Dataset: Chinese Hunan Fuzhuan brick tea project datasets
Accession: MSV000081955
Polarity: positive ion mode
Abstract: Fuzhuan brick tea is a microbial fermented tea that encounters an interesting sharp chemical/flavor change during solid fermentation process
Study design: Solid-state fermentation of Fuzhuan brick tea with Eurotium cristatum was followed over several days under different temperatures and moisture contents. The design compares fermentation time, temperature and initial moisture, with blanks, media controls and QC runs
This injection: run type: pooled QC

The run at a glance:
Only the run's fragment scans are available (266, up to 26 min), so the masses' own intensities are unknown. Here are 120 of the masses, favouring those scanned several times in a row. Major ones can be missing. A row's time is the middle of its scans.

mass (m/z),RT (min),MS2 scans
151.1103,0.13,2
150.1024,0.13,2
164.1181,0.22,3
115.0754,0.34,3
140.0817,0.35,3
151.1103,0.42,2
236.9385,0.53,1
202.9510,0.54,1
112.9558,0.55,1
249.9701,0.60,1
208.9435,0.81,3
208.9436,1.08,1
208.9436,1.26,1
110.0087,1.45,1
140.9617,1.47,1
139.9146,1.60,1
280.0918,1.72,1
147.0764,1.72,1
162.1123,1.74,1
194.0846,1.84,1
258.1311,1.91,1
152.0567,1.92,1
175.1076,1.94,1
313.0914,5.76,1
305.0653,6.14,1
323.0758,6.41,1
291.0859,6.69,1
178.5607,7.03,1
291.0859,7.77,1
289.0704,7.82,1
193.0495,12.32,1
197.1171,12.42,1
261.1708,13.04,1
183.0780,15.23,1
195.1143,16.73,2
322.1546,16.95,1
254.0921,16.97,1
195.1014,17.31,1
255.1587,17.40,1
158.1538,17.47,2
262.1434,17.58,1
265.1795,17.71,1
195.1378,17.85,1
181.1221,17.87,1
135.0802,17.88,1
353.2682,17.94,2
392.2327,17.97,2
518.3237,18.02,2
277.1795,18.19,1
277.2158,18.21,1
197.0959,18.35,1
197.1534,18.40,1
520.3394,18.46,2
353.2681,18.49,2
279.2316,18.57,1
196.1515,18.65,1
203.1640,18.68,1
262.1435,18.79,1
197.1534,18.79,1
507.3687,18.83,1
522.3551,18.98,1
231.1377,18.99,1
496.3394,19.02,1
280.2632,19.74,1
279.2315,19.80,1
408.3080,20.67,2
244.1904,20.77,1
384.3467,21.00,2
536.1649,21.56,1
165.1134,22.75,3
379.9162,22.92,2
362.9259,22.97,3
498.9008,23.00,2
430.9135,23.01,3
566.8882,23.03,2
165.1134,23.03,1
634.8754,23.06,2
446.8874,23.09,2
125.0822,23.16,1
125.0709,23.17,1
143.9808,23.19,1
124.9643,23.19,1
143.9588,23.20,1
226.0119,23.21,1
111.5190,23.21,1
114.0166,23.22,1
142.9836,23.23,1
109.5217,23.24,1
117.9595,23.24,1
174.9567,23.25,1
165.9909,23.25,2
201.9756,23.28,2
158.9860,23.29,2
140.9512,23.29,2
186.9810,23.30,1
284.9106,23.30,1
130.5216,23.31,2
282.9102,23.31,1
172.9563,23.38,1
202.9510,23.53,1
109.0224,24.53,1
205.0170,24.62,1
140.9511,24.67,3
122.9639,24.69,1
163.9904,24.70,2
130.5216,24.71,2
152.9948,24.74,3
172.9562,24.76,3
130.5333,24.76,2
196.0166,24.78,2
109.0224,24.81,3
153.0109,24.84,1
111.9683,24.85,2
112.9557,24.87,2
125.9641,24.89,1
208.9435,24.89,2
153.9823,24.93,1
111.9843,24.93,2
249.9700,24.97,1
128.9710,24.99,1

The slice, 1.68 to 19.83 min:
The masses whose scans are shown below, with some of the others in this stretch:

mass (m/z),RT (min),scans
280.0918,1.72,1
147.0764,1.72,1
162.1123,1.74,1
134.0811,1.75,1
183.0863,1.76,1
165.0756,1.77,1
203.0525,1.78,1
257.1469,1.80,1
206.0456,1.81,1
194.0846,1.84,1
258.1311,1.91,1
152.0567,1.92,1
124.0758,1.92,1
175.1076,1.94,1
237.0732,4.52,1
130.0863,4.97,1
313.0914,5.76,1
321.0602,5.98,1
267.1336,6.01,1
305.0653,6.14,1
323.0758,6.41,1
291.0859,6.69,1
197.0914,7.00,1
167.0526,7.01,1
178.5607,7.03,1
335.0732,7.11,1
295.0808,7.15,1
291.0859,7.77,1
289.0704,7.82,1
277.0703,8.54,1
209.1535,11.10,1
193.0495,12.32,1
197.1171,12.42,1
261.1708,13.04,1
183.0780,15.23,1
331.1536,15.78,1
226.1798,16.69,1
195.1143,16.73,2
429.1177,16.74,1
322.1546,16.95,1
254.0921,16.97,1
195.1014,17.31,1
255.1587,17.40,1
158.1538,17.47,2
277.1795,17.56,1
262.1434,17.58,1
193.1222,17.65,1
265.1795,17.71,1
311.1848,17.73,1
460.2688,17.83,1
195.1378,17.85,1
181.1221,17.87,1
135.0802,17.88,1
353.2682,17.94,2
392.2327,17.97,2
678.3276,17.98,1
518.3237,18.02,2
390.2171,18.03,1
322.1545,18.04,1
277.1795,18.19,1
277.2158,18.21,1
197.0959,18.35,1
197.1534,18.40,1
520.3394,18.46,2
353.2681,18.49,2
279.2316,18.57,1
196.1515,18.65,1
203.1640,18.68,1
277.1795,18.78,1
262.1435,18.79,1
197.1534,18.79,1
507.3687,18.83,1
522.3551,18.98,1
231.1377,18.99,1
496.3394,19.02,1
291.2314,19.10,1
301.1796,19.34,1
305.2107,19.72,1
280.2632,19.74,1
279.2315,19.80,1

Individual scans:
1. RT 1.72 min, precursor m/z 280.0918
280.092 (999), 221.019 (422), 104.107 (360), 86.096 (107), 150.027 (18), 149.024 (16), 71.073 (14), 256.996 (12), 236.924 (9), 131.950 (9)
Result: Glycero-3-phosphocholine, C[N+](C)(C)CCOP(=O)([O-])OCC(O)CO; C8H20NO6P, [M+Na]+. No standard was run. Class: Glycerophospholipids.
Candidates for C8H20NO6P [M+Na]+, with the chance of each: Glycero-3-phosphocholine, C[N+](C)(C)CCOP(=O)([O-])OCC(O)CO: 0.98 | other: 0.02
Peak formulas, by exact mass: 280.092 C8H20NNaO6P+ (precursor) | 221.019 C5H11NaO6P+ from *CCOP(=O)([O-])OCC(O)CO | 104.107 C5H14NO+ choline | 86.096 C5H12N+

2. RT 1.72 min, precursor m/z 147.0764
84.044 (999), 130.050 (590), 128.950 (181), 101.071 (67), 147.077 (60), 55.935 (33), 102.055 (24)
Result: Glutamine, C5H10N2O3, [M+H]+, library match (level 2). SMILES N=C(O)CCC(N)C(=O)O Stereochemistry is not determined.
Peak formulas, by exact mass: 147.077 C5H11N2O3+ (precursor) | 130.050 C5H8NO3+ (NH3 lost) | 102.055 C4H8NO2+ (CH3NO lost) | 101.071 C4H9N2O+ (CH2O2 lost) | 84.044 C4H6NO+ (CH5NO2 lost)

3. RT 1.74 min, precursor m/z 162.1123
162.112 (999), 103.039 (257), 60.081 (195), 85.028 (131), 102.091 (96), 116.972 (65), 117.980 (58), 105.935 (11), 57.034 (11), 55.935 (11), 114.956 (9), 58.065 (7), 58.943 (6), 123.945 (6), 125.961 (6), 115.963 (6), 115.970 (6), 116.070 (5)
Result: Composition C7H16NO3+; not identified further. Class: Organonitrogen compounds.
Peak formulas, by exact mass: 162.112 C7H16NO3+ (precursor) | 103.039 C4H7O3+ (C3H9N lost) | 102.091 C5H12NO+ (C2H4O2 lost) | 85.028 C4H5O2+ | 60.081 C3H10N+ | 57.034 C3H5O+

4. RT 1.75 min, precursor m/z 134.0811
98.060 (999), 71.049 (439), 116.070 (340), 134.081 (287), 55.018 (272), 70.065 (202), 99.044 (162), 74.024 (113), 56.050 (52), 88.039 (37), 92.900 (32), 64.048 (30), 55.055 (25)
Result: C5H12NO3+; most likely C5H11NO3 as [M+H]+. No structure assigned. Class: Carboxylic acids and derivatives.
Candidates for C5H11NO3 [M+H]+, with the chance of each: 5-amino-4-hydroxypentanoic acid, NCC(O)CCC(=O)O: 0.09 | 4-amino-5-hydroxypentanoic acid, NC(CO)CCC(=O)O: 0.05 | other: 0.86
Peak formulas, by exact mass: 134.081 C5H12NO3+ (precursor) | 116.070 C5H10NO2+ (H2O lost) | 99.044 C5H7O2+ (H2O + NH3 lost) | 98.060 C5H8NO+ (2 H2O lost) | 74.024 C2H4NO2+ (C3H8O lost) | 71.049 C4H7O+ (CH5NO2 lost) | 70.065 C4H8N+ (CH2O2 + H2O lost) | 56.050 C3H6N+ (C2H6O3 lost) | 55.018 C3H3O+

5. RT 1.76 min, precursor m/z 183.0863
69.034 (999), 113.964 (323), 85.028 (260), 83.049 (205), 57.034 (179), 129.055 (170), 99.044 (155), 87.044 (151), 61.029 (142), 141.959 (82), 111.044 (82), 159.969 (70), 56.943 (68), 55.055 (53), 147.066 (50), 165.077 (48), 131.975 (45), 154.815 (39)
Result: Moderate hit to Mannitol, OCC(O)C(O)C(O)C(O)CO; C6H14O6 as [M+H]+. The formula is firmer than the structure. Stereochemistry is not determined.
Peak formulas, by exact mass: 147.066 C6H11O4+ (2 H2O lost) | 129.055 C6H9O3+ (3 H2O lost) | 111.044 C6H7O2+ | 99.044 C5H7O2+ | 87.044 C4H7O2+ | 85.028 C4H5O2+ | 83.049 C5H7O+ | 69.034 C4H5O+ | 61.029 C2H5O2+ | 57.034 C3H5O+

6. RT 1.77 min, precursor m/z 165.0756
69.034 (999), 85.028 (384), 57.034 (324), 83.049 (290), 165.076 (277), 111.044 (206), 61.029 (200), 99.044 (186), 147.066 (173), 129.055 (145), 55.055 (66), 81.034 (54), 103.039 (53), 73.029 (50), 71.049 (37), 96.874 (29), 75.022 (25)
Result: Comes out with scan 5, and together they fit one molecule, C6H14O6, as [M+H]+ there and [M+H-H2O]+ here. So this ion is probably C6H13O5+.
Peak formulas, by exact mass: 165.076 C6H13O5+ (precursor) | 147.066 C6H11O4+ (H2O lost) | 129.055 C6H9O3+ (2 H2O lost) | 111.044 C6H7O2+ (3 H2O lost) | 103.039 C4H7O3+ (C2H6O2 lost) | 99.044 C5H7O2+ | 85.028 C4H5O2+ | 83.049 C5H7O+ | 81.034 C5H5O+ | 73.029 C3H5O2+ (C3H8O3 lost) | 69.034 C4H5O+ | 61.029 C2H5O2+ | 57.034 C3H5O+ | 55.055 C4H7+

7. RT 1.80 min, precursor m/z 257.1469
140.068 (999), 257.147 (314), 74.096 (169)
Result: Composition C10H22N2NaO4+; not identified further. Class: Carboxylic acids and derivatives.
Peak formulas, by exact mass: 257.147 C10H22N2NaO4+ (precursor) | 140.068 C5H11NNaO2+ | 74.096 C4H12N+

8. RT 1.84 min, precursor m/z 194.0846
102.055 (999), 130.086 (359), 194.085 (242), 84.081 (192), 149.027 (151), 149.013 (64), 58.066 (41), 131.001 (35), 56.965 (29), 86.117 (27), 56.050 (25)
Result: C7H16NO3S+; most likely C7H15NO3S as [M+H]+. No structure assigned. Class: Carboxylic acids and derivatives.
Candidates for C7H15NO3S [M+H]+, with the chance of each: CCNC(CCS(C)=O)C(=O)O (in silico): 0.19 | other: 0.81
Peak formulas, by exact mass: 194.085 C7H16NO3S+ (precursor) | 149.027 C5H9O3S+ (C2H7N lost) | 130.086 C6H12NO2+ (CH4OS lost) | 102.055 C4H8NO2+ (C3H8OS lost) | 84.081 C5H10N+ | 58.066 C3H8N+

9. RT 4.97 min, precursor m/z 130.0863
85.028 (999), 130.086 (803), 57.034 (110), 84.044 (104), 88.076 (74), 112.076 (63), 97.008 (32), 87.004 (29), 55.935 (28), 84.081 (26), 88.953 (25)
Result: Composition C6H12NO2+; not identified further.
Candidates for C6H11NO2 [M+H]+, with the chance of each: N-ethyl-4-hydroxybut-2-enamide, CCNC(=O)C=CCO: 0.15 | other: 0.85
Peak formulas, by exact mass: 130.086 C6H12NO2+ (precursor) | 112.076 C6H10NO+ (H2O lost) | 88.076 C4H10NO+ (C2H2O lost) | 85.028 C4H5O2+ (C2H7N lost) | 84.044 C4H6NO+ (C2H6O lost) | 57.034 C3H5O+ (C3H7NO lost)

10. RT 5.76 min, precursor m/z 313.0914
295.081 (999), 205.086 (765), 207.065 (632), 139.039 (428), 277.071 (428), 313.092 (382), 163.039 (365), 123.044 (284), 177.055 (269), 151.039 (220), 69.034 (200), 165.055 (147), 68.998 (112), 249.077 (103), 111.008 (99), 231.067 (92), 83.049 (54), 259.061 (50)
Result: Composition C14H17O8+; not identified further.
Peak formulas, by exact mass: 313.092 C14H17O8+ (precursor) | 295.081 C14H15O7+ (H2O lost) | 277.071 C14H13O6+ (2 H2O lost) | 207.065 C11H11O4+ | 205.086 C12H13O3+ | 177.055 C10H9O3+ | 165.055 C9H9O3+ | 163.039 C9H7O3+ | 151.039 C8H7O3+ | 139.039 C7H7O3+ | 123.044 C7H7O2+ | 111.008 C5H3O3+ | 83.049 C5H7O+ | 69.034 C4H5O+ | 68.998 C3HO2+

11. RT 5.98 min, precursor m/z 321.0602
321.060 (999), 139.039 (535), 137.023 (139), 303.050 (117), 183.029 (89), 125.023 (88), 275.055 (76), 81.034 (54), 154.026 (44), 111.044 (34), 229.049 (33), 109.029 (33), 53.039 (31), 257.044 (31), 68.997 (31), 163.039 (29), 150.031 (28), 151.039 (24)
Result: Composition C15H13O8+; not identified further. Class: Benzopyrans.
Peak formulas, by exact mass: 321.060 C15H13O8+ (precursor) | 303.050 C15H11O7+ (H2O lost) | 275.055 C14H11O6+ (CH2O2 lost) | 257.044 C14H9O5+ (CH2O2 + H2O lost) | 229.049 C13H9O4+ (C2H4O4 lost) | 183.029 C8H7O5+ | 163.039 C9H7O3+ | 151.039 C8H7O3+ | 139.039 C7H7O3+ | 137.023 C7H5O3+ | 125.023 C6H5O3+ | 111.044 C6H7O2+ | 109.029 C6H5O2+ | 81.034 C5H5O+ | 68.997 C3HO2+ | 53.039 C4H5+

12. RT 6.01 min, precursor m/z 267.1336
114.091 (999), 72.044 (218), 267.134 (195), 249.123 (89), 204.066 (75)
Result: C13H19N2O4+; most likely C13H18N2O4 as [M+H]+. No structure assigned.
Peak formulas, by exact mass: 267.134 C13H19N2O4+ (precursor) | 249.123 C13H17N2O3+ (H2O lost) | 204.066 C11H10NO3+ | 114.091 C6H12NO+ | 72.044 C3H6NO+

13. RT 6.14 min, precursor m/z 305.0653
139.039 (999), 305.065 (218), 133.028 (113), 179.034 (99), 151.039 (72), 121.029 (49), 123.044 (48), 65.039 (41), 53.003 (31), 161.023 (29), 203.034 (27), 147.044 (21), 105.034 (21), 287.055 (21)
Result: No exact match. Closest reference: teadenol A, C=C1C=C(C(=O)O)OC2Cc3c(O)cc(O)cc3OC12 ([M+H]+ 277.0707), shifted by +27.9949 (+CO). So [M+H]+ of C15H12O7. The scaffold is a hypothesis.
Peak formulas, by exact mass: 305.065 C15H13O7+ (precursor) | 287.055 C15H11O6+ (H2O lost) | 179.034 C9H7O4+ | 151.039 C8H7O3+ | 147.044 C9H7O2+ | 139.039 C7H7O3+ | 133.028 C8H5O2+ | 123.044 C7H7O2+ | 121.029 C7H5O2+ | 105.034 C7H5O+ | 65.039 C5H5+

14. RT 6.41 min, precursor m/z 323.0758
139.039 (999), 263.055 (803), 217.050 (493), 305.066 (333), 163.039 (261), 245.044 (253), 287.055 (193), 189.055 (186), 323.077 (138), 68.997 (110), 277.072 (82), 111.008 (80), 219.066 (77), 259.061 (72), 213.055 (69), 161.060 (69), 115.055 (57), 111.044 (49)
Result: C15H15O8+; most likely C15H14O8 as [M+H]+. No structure assigned. Class: Benzopyrans.
Candidates for C15H14O8 [M+H]+, with the chance of each: O=C(O)CC1OC(=O)C=C1C1Oc2cc(O)cc(O)c2CC1O: 0.21 | O=C(O)CC12OC(=O)CC1OC1Cc3c(O)cc(O)cc3OC12: 0.10 | O=C1C=C(C2Oc3cc(O)cc(O)c3CC2O)CC(C(=O)O)O1: 0.04 | other: 0.65
Peak formulas, by exact mass: 323.077 C15H15O8+ (precursor) | 305.066 C15H13O7+ (H2O lost) | 287.055 C15H11O6+ (2 H2O lost) | 263.055 C13H11O6+ (C2H4O2 lost) | 245.044 C13H9O5+ (C2H6O3 lost) | 219.066 C12H11O4+ | 217.050 C12H9O4+ | 213.055 C13H9O3+ | 189.055 C11H9O3+ | 163.039 C9H7O3+ | 161.060 C10H9O2+ | 139.039 C7H7O3+ | 115.055 C9H7+ | 111.044 C6H7O2+ | 111.008 C5H3O3+ | 68.997 C3HO2+

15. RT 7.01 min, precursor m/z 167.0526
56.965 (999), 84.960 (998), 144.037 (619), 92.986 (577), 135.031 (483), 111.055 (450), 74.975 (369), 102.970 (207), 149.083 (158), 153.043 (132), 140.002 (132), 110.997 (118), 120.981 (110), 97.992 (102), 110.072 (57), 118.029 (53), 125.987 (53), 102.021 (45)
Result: Unknown.

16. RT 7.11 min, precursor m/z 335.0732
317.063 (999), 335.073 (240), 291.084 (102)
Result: Ion formula probably C14H16NaO8+. A better scan would help confirm this.
Peak formulas, by exact mass: 335.073 C14H16NaO8+ (precursor) | 317.063 C14H14NaO7+ (H2O lost) | 291.084 C13H16NaO6+ (CO2 lost)

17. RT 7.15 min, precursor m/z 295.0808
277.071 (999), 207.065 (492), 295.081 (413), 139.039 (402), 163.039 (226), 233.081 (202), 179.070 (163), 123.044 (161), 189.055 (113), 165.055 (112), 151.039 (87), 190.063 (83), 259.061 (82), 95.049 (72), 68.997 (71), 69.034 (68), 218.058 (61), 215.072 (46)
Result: C14H15O7+; most likely C14H14O7 as [M+H]+. No structure assigned.
Peak formulas, by exact mass: 295.081 C14H15O7+ (precursor) | 277.071 C14H13O6+ (H2O lost) | 259.061 C14H11O5+ (2 H2O lost) | 233.081 C13H13O4+ (CH2O3 lost) | 207.065 C11H11O4+ (C3H4O3 lost) | 189.055 C11H9O3+ | 179.070 C10H11O3+ | 165.055 C9H9O3+ | 163.039 C9H7O3+ | 151.039 C8H7O3+ | 139.039 C7H7O3+ | 123.044 C7H7O2+ | 95.049 C6H7O+ | 69.034 C4H5O+ | 68.997 C3HO2+

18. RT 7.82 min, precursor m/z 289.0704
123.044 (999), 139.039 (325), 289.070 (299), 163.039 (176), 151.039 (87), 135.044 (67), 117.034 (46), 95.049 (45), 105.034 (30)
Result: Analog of 3`,4,4`,5,7-Pentahydroxyflavan (Oc1cc(O)c2c(c1)OC(c1ccc(O)c(O)c1)CC2O); mass difference -2.0157, -H2. That gives C15H12O6 ([M+H]+). Treat the relationship as a lead only.
Peak formulas, by exact mass: 289.070 C15H13O6+ (precursor) | 163.039 C9H7O3+ | 151.039 C8H7O3+ | 139.039 C7H7O3+ | 135.044 C8H7O2+ | 123.044 C7H7O2+ | 117.034 C8H5O+ | 95.049 C6H7O+

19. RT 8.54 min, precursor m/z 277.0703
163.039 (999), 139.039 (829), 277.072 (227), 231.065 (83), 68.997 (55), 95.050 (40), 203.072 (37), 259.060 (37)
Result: C14H12O6, [M+H]+: teadenol A or an isomer (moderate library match). C=C1C=C(C(=O)O)OC2Cc3c(O)cc(O)cc3OC12.
Peak formulas, by exact mass: 277.072 C14H13O6+ (precursor) | 259.060 C14H11O5+ (H2O lost) | 231.065 C13H11O4+ (CH2O2 lost) | 163.039 C9H7O3+ | 139.039 C7H7O3+ | 95.050 C6H7O+ | 68.997 C3HO2+

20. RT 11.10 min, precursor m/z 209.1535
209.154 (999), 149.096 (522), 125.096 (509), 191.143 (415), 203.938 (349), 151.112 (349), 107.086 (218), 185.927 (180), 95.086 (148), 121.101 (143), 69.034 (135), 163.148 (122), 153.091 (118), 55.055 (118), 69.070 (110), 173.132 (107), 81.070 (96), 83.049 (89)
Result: Composition C13H21O2+; not identified further.
Peak formulas, by exact mass: 209.154 C13H21O2+ (precursor) | 191.143 C13H19O+ (H2O lost) | 173.132 C13H17+ (2 H2O lost) | 163.148 C12H19+ (CH2O2 lost) | 153.091 C9H13O2+ (C4H8 lost) | 151.112 C10H15O+ (C3H6O lost) | 149.096 C10H13O+ (C3H8O lost) | 125.096 C8H13O+ (C5H8O lost) | 121.101 C9H13+ (C4H8O2 lost) | 107.086 C8H11+ | 95.086 C7H11+ | 83.049 C5H7O+ | 81.070 C6H9+ | 69.070 C5H9+ | 69.034 C4H5O+ | 55.055 C4H7+

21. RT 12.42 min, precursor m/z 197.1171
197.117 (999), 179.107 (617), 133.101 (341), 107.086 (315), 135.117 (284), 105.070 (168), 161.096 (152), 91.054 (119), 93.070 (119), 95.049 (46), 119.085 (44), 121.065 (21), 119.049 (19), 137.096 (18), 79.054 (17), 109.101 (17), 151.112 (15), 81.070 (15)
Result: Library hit: Loliolide; C11H16O3; [M+H]+; CC1(C)CC(O)CC2(C)OC(=O)C=C12. No standard was run, so an isomer is possible.
Peak formulas, by exact mass: 197.117 C11H17O3+ (precursor) | 179.107 C11H15O2+ (H2O lost) | 161.096 C11H13O+ (2 H2O lost) | 151.112 C10H15O+ (CH2O2 lost) | 137.096 C9H13O+ (C2H4O2 lost) | 135.117 C10H15+ (CH2O3 lost) | 133.101 C10H13+ (CH2O2 + H2O lost) | 121.065 C8H9O+ (C3H8O2 lost) | 119.085 C9H11+ (C2H6O3 lost) | 119.049 C8H7O+ | 109.101 C8H13+ (C3H4O3 lost) | 107.086 C8H11+ (C3H6O3 lost) | 105.070 C8H9+ (C3H8O3 lost) | 95.049 C6H7O+ | 93.070 C7H9+ | 91.054 C7H7+ | 81.070 C6H9+ | 79.054 C6H7+

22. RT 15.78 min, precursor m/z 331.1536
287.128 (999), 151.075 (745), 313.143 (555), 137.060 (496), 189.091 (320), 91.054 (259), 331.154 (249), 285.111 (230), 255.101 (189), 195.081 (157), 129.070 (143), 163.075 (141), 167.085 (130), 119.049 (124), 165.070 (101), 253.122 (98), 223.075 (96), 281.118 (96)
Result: Composition C19H23O5+; not identified further.
Peak formulas, by exact mass: 331.154 C19H23O5+ (precursor) | 313.143 C19H21O4+ (H2O lost) | 287.128 C17H19O4+ (C2H4O lost) | 281.118 C18H17O3+ | 255.101 C16H15O3+ (C3H8O2 lost) | 253.122 C17H17O2+ (C2H6O3 lost) | 195.081 C14H11O+ | 189.091 C12H13O2+ | 167.085 C13H11+ | 165.070 C13H9+ | 163.075 C10H11O2+ | 151.075 C9H11O2+ | 137.060 C8H9O2+ | 129.070 C10H9+ | 119.049 C8H7O+ | 91.054 C7H7+

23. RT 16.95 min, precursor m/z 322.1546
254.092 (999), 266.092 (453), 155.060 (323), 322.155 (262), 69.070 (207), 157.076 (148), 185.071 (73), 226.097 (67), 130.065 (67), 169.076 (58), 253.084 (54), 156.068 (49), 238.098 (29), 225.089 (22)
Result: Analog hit: neoechinulin A | C=CC(C)(C)c1[nH]c2ccccc2c1C=C1NC(=O)C(C)NC1=O | [M+H]+ | delta -2.0157 | -H2. Likely C19H19N3O2, observed as [M+H]+. Probably two fewer hydrogens (one more ring or double bond); the site is not known. The formula is firmer than the structure.
Peak formulas, by exact mass: 322.155 C19H20N3O2+ (precursor) | 266.092 C15H12N3O2+ (C4H8 lost) | 254.092 C14H12N3O2+ (C5H8 lost) | 238.098 C14H12N3O+ (C5H8O lost) | 226.097 C13H12N3O+ (C6H8O lost) | 185.071 C11H9N2O+ | 169.076 C11H9N2+ | 157.076 C10H9N2+ | 155.060 C10H7N2+ | 130.065 C9H8N+ | 69.070 C5H9+

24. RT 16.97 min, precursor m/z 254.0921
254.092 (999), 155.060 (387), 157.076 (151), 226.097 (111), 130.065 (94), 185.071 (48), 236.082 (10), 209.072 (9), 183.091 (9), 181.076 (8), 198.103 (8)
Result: Composition C14H12N3O2+; not identified further.
Peak formulas, by exact mass: 254.092 C14H12N3O2+ (precursor) | 226.097 C13H12N3O+ (CO lost) | 185.071 C11H9N2O+ (C3H3NO lost) | 157.076 C10H9N2+ (C4H3NO2 lost) | 155.060 C10H7N2+ (C4H5NO2 lost) | 130.065 C9H8N+

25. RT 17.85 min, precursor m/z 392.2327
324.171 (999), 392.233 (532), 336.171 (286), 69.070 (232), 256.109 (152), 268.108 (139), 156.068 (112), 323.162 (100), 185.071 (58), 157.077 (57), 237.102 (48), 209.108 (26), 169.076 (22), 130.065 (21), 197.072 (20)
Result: Level 3: related to the [M+H]+ ion of neoechinulin A, C=CC(C)(C)c1[nH]c2ccccc2c1C=C1NC(=O)C(C)NC1=O, with +C5H8 (+68.0626 Da). Likely C24H29N3O2, observed as [M+H]+. Suggests a prenyl unit added. The formula is firmer than the structure.
Peak formulas, by exact mass: 392.233 C24H30N3O2+ (precursor) | 336.171 C20H22N3O2+ (C4H8 lost) | 324.171 C19H22N3O2+ (C5H8 lost) | 323.162 C19H21N3O2+• | 268.108 C15H14N3O2+ | 256.109 C14H14N3O2+ | 197.072 C12H9N2O+ | 185.071 C11H9N2O+ | 169.076 C11H9N2+ | 157.077 C10H9N2+ | 156.068 C10H8N2+• | 130.065 C9H8N+ | 69.070 C5H9+

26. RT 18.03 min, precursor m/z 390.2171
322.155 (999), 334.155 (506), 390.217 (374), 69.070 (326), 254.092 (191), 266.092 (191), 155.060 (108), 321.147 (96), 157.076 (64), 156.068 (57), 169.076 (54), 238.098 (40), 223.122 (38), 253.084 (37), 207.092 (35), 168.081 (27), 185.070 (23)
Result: C24H28N3O2+; most likely C24H27N3O2 as [M+H]+. No structure assigned.
Candidates for C24H27N3O2 [M+H]+, with the chance of each: C=CC(C)(C)c1[nH]c2c(CC=C(C)C)cccc2c1C=c1nc(O)c(=C)[nH]c1=O: 0.11 | C=CC(C)(C)c1[nH]c2ccc(CC=C(C)C)cc2c1C=c1nc(O)c(=C)[nH]c1=O: 0.05 | other: 0.84
Peak formulas, by exact mass: 390.217 C24H28N3O2+ (precursor) | 334.155 C20H20N3O2+ (C4H8 lost) | 322.155 C19H20N3O2+ (C5H8 lost) | 266.092 C15H12N3O2+ | 254.092 C14H12N3O2+ | 169.076 C11H9N2+ | 157.076 C10H9N2+ | 155.060 C10H7N2+ | 69.070 C5H9+

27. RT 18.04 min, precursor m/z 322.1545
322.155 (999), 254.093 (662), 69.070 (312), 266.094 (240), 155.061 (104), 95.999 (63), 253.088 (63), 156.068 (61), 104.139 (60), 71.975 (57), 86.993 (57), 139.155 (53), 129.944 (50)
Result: [M+H]+ of C19H19N3O2; a weak lead is C=CC(C)(C)c1[nH]c2ccccc2c1C=c1nc(O)c(=C)[nH]c1=O or something close to it.
Candidates for C19H19N3O2 [M+H]+, with the chance of each: C=CC(C)(C)c1[nH]c2ccccc2c1C=c1nc(O)c(=C)[nH]c1=O: 0.38 | other: 0.62
Peak formulas, by exact mass: 322.155 C19H20N3O2+ (precursor) | 254.093 C14H12N3O2+ (C5H8 lost) | 155.061 C10H7N2+ | 69.070 C5H9+

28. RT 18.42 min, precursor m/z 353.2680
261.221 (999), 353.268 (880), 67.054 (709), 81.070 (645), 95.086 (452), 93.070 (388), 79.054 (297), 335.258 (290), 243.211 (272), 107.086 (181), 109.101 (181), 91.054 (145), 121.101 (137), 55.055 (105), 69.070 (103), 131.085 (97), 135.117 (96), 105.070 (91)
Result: Composition C21H37O4+; not identified further. Class: Fatty Acyls.
Peak formulas, by exact mass: 353.268 C21H37O4+ (precursor) | 335.258 C21H35O3+ (H2O lost) | 261.221 C18H29O+ (C3H8O3 lost) | 243.211 C18H27+ | 135.117 C10H15+ | 131.085 C10H11+ | 121.101 C9H13+ | 109.101 C8H13+ | 107.086 C8H11+ | 105.070 C8H9+ | 95.086 C7H11+ | 93.070 C7H9+ | 91.054 C7H7+ | 81.070 C6H9+ | 79.054 C6H7+ | 69.070 C5H9+ | 67.054 C5H7+ | 55.055 C4H7+

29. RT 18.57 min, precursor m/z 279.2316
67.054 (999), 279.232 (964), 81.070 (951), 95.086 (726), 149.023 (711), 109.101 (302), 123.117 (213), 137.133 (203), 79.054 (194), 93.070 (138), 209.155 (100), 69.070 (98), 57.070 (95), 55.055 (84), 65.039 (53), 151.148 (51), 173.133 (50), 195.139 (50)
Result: Composition C18H31O2+; not identified further. Class: Fatty Acyls.
Peak formulas, by exact mass: 279.232 C18H31O2+ (precursor) | 209.155 C13H21O2+ (C5H10 lost) | 195.139 C12H19O2+ (C6H12 lost) | 151.148 C11H19+ | 137.133 C10H17+ | 123.117 C9H15+ | 109.101 C8H13+ | 95.086 C7H11+ | 93.070 C7H9+ | 81.070 C6H9+ | 79.054 C6H7+ | 69.070 C5H9+ | 67.054 C5H7+ | 65.039 C5H5+ | 57.070 C4H9+ | 55.055 C4H7+

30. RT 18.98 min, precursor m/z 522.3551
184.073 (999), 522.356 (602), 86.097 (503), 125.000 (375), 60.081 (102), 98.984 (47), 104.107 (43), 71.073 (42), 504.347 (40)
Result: Fragments are those of a lysophosphatidylcholine. Mass fits LPC 18:1, C26H52NO7P, as [M+H]+.
Peak formulas, by exact mass: 522.356 C26H53NO7P+ (precursor) | 184.073 C5H15NO4P+ | 125.000 C2H6O4P+ | 104.107 C5H14NO+ | 98.984 H4O4P+ | 86.097 C5H12N+ | 60.081 C3H10N+

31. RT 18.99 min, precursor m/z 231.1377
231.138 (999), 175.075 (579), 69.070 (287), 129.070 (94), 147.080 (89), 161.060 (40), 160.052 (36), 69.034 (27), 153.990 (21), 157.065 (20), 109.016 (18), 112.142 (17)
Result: Composition C15H19O2+; not identified further.
Peak formulas, by exact mass: 231.138 C15H19O2+ (precursor) | 175.075 C11H11O2+ (C4H8 lost) | 161.060 C10H9O2+ (C5H10 lost) | 147.080 C10H11O+ (C5H8O lost) | 129.070 C10H9+ | 69.070 C5H9+ | 69.034 C4H5O+

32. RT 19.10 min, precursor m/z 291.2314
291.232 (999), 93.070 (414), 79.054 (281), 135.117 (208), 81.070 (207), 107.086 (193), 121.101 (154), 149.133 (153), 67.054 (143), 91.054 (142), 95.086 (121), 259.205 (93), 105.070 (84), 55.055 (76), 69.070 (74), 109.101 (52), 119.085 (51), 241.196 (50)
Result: Composition C19H31O2+; not identified further. Class: Fatty Acyls.
Peak formulas, by exact mass: 291.232 C19H31O2+ (precursor) | 259.205 C18H27O+ (CH4O lost) | 149.133 C11H17+ | 135.117 C10H15+ | 121.101 C9H13+ | 119.085 C9H11+ | 109.101 C8H13+ | 107.086 C8H11+ | 105.070 C8H9+ | 95.086 C7H11+ | 93.070 C7H9+ | 91.054 C7H7+ | 81.070 C6H9+ | 79.054 C6H7+ | 69.070 C5H9+ | 67.054 C5H7+ | 55.055 C4H7+

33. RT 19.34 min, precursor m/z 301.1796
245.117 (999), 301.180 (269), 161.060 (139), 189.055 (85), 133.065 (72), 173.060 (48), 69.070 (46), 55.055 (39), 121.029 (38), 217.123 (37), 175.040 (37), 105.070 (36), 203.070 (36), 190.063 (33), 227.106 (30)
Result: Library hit: CCCC=CC=Cc1c(O)cc(C=CC(C)C)c(O)c1C=O; C19H24O3; [M+H]+.
Peak formulas, by exact mass: 301.180 C19H25O3+ (precursor) | 245.117 C15H17O3+ (C4H8 lost) | 227.106 C15H15O2+ (C4H10O lost) | 217.123 C14H17O2+ (C5H8O lost) | 203.070 C12H11O3+ (C7H14 lost) | 189.055 C11H9O3+ | 175.040 C10H7O3+ | 173.060 C11H9O2+ | 161.060 C10H9O2+ | 133.065 C9H9O+ | 121.029 C7H5O2+ | 105.070 C8H9+ | 69.070 C5H9+ | 55.055 C4H7+

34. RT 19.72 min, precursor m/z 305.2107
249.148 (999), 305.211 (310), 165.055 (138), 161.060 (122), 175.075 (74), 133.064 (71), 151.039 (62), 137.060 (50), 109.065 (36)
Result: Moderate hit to Flavoglaucin, CCCCCCCc1c(O)cc(CC=C(C)C)c(O)c1C=O; C19H28O3 as [M+H]+. The formula is firmer than the structure. The spectrum does not separate it from CCCC=CCCc1c(O)cc(CCC(C)C)c(O)c1C=O. Belongs to Lipids and lipid-like molecules > Prenol lipids.
Peak formulas, by exact mass: 305.211 C19H29O3+ (precursor) | 249.148 C15H21O3+ (C4H8 lost) | 175.075 C11H11O2+ | 165.055 C9H9O3+ | 161.060 C10H9O2+ | 151.039 C8H7O3+ | 137.060 C8H9O2+ | 133.064 C9H9O+ | 109.065 C7H9O+

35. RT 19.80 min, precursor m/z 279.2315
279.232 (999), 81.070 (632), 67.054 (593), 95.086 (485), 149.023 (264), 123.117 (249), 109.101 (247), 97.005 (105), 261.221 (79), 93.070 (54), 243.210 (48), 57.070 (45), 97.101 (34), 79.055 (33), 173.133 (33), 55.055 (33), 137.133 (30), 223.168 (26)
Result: Composition C18H31O2+; not identified further.
Peak formulas, by exact mass: 279.232 C18H31O2+ (precursor) | 261.221 C18H29O+ (H2O lost) | 137.133 C10H17+ | 123.117 C9H15+ | 109.101 C8H13+ | 97.101 C7H13+ | 95.086 C7H11+ | 93.070 C7H9+ | 81.070 C6H9+ | 79.055 C6H7+ | 67.054 C5H7+ | 57.070 C4H9+ | 55.055 C4H7+

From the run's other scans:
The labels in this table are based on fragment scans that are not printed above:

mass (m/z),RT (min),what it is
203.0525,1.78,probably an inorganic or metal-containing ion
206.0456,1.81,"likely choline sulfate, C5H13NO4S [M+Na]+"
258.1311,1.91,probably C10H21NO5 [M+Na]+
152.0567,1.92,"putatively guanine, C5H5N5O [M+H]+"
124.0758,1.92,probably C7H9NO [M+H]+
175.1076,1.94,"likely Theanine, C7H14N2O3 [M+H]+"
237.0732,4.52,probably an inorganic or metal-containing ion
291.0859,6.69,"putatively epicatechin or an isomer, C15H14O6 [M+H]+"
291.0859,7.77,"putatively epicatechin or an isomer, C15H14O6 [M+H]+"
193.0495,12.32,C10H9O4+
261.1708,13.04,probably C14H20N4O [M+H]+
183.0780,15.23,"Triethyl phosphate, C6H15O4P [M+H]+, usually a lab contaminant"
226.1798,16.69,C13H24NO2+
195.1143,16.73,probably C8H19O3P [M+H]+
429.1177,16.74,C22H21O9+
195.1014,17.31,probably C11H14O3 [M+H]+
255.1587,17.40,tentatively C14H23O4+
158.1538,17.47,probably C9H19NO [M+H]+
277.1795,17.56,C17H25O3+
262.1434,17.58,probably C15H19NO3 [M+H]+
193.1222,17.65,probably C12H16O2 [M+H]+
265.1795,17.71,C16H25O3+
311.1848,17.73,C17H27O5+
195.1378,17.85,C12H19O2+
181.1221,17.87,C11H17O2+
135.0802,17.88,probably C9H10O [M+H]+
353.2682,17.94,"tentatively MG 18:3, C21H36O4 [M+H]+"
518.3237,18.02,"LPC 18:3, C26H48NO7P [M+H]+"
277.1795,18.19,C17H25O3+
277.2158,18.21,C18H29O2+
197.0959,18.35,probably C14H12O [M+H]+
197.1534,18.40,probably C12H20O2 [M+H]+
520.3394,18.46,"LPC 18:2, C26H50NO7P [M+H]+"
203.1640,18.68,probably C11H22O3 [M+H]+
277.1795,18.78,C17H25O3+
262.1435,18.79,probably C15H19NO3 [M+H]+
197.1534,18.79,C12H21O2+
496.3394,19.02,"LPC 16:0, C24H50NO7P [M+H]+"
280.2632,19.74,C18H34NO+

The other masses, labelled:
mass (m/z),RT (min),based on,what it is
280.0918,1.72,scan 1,"Glycero-3-phosphocholine, C8H20NO6P [M+Na]+"
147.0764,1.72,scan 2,"putatively Glutamine, C5H10N2O3 [M+H]+"
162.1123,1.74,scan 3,C7H16NO3+
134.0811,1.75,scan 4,probably C5H11NO3 [M+H]+
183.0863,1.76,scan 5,"tentatively Mannitol or an isomer, C6H14O6 [M+H]+"
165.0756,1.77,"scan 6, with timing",probably [M+H-H2O]+ of the molecule that gives 183.0863 (tentatively Mannitol or an isomer)
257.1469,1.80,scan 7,C10H22N2NaO4+
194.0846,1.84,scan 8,probably C7H15NO3S [M+H]+
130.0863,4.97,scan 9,C6H12NO2+
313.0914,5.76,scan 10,C14H17O8+
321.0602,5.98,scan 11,C15H13O8+
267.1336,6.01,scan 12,probably C13H18N2O4 [M+H]+
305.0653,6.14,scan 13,probably C15H12O7 [M+H]+
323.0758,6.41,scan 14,probably C15H14O8 [M+H]+
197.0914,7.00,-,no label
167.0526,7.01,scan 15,no label
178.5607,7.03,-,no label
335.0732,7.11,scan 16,tentatively C14H16NaO8+
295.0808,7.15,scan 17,probably C14H14O7 [M+H]+
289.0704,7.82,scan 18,probably C15H12O6 [M+H]+
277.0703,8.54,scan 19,"tentatively teadenol A or an isomer, C14H12O6 [M+H]+"
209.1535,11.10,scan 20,C13H21O2+
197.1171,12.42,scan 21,"putatively Loliolide, C11H16O3 [M+H]+"
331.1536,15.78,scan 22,C19H23O5+
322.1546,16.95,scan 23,probably C19H19N3O2 [M+H]+
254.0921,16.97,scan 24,C14H12N3O2+
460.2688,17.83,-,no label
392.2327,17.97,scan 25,probably C24H29N3O2 [M+H]+
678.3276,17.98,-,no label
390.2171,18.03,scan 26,probably C24H27N3O2 [M+H]+
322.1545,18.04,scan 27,"tentatively C=CC(C)(C)c1[nH]c2ccccc2c1C=c1nc(O)c(=C)[nH]c1=O or an isomer, C19H19N3O2 [M+H]+"
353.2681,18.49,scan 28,C21H37O4+
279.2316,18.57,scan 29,C18H31O2+
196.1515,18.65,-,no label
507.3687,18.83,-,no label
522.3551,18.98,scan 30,"LPC 18:1, C26H52NO7P [M+H]+"
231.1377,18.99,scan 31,C15H19O2+
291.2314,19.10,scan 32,C19H31O2+
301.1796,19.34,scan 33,"putatively CCCC=CC=Cc1c(O)cc(C=CC(C)C)c(O)c1C=O, C19H24O3 [M+H]+"
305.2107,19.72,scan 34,"tentatively Flavoglaucin or an isomer, C19H28O3 [M+H]+"
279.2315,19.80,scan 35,C18H31O2+

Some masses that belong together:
- At 1.76 min, 2 masses probably come from one molecule, tentatively Mannitol or an isomer (C6H14O6): 183.0863 [M+H]+ and 165.0756 [M+H-H2O]+.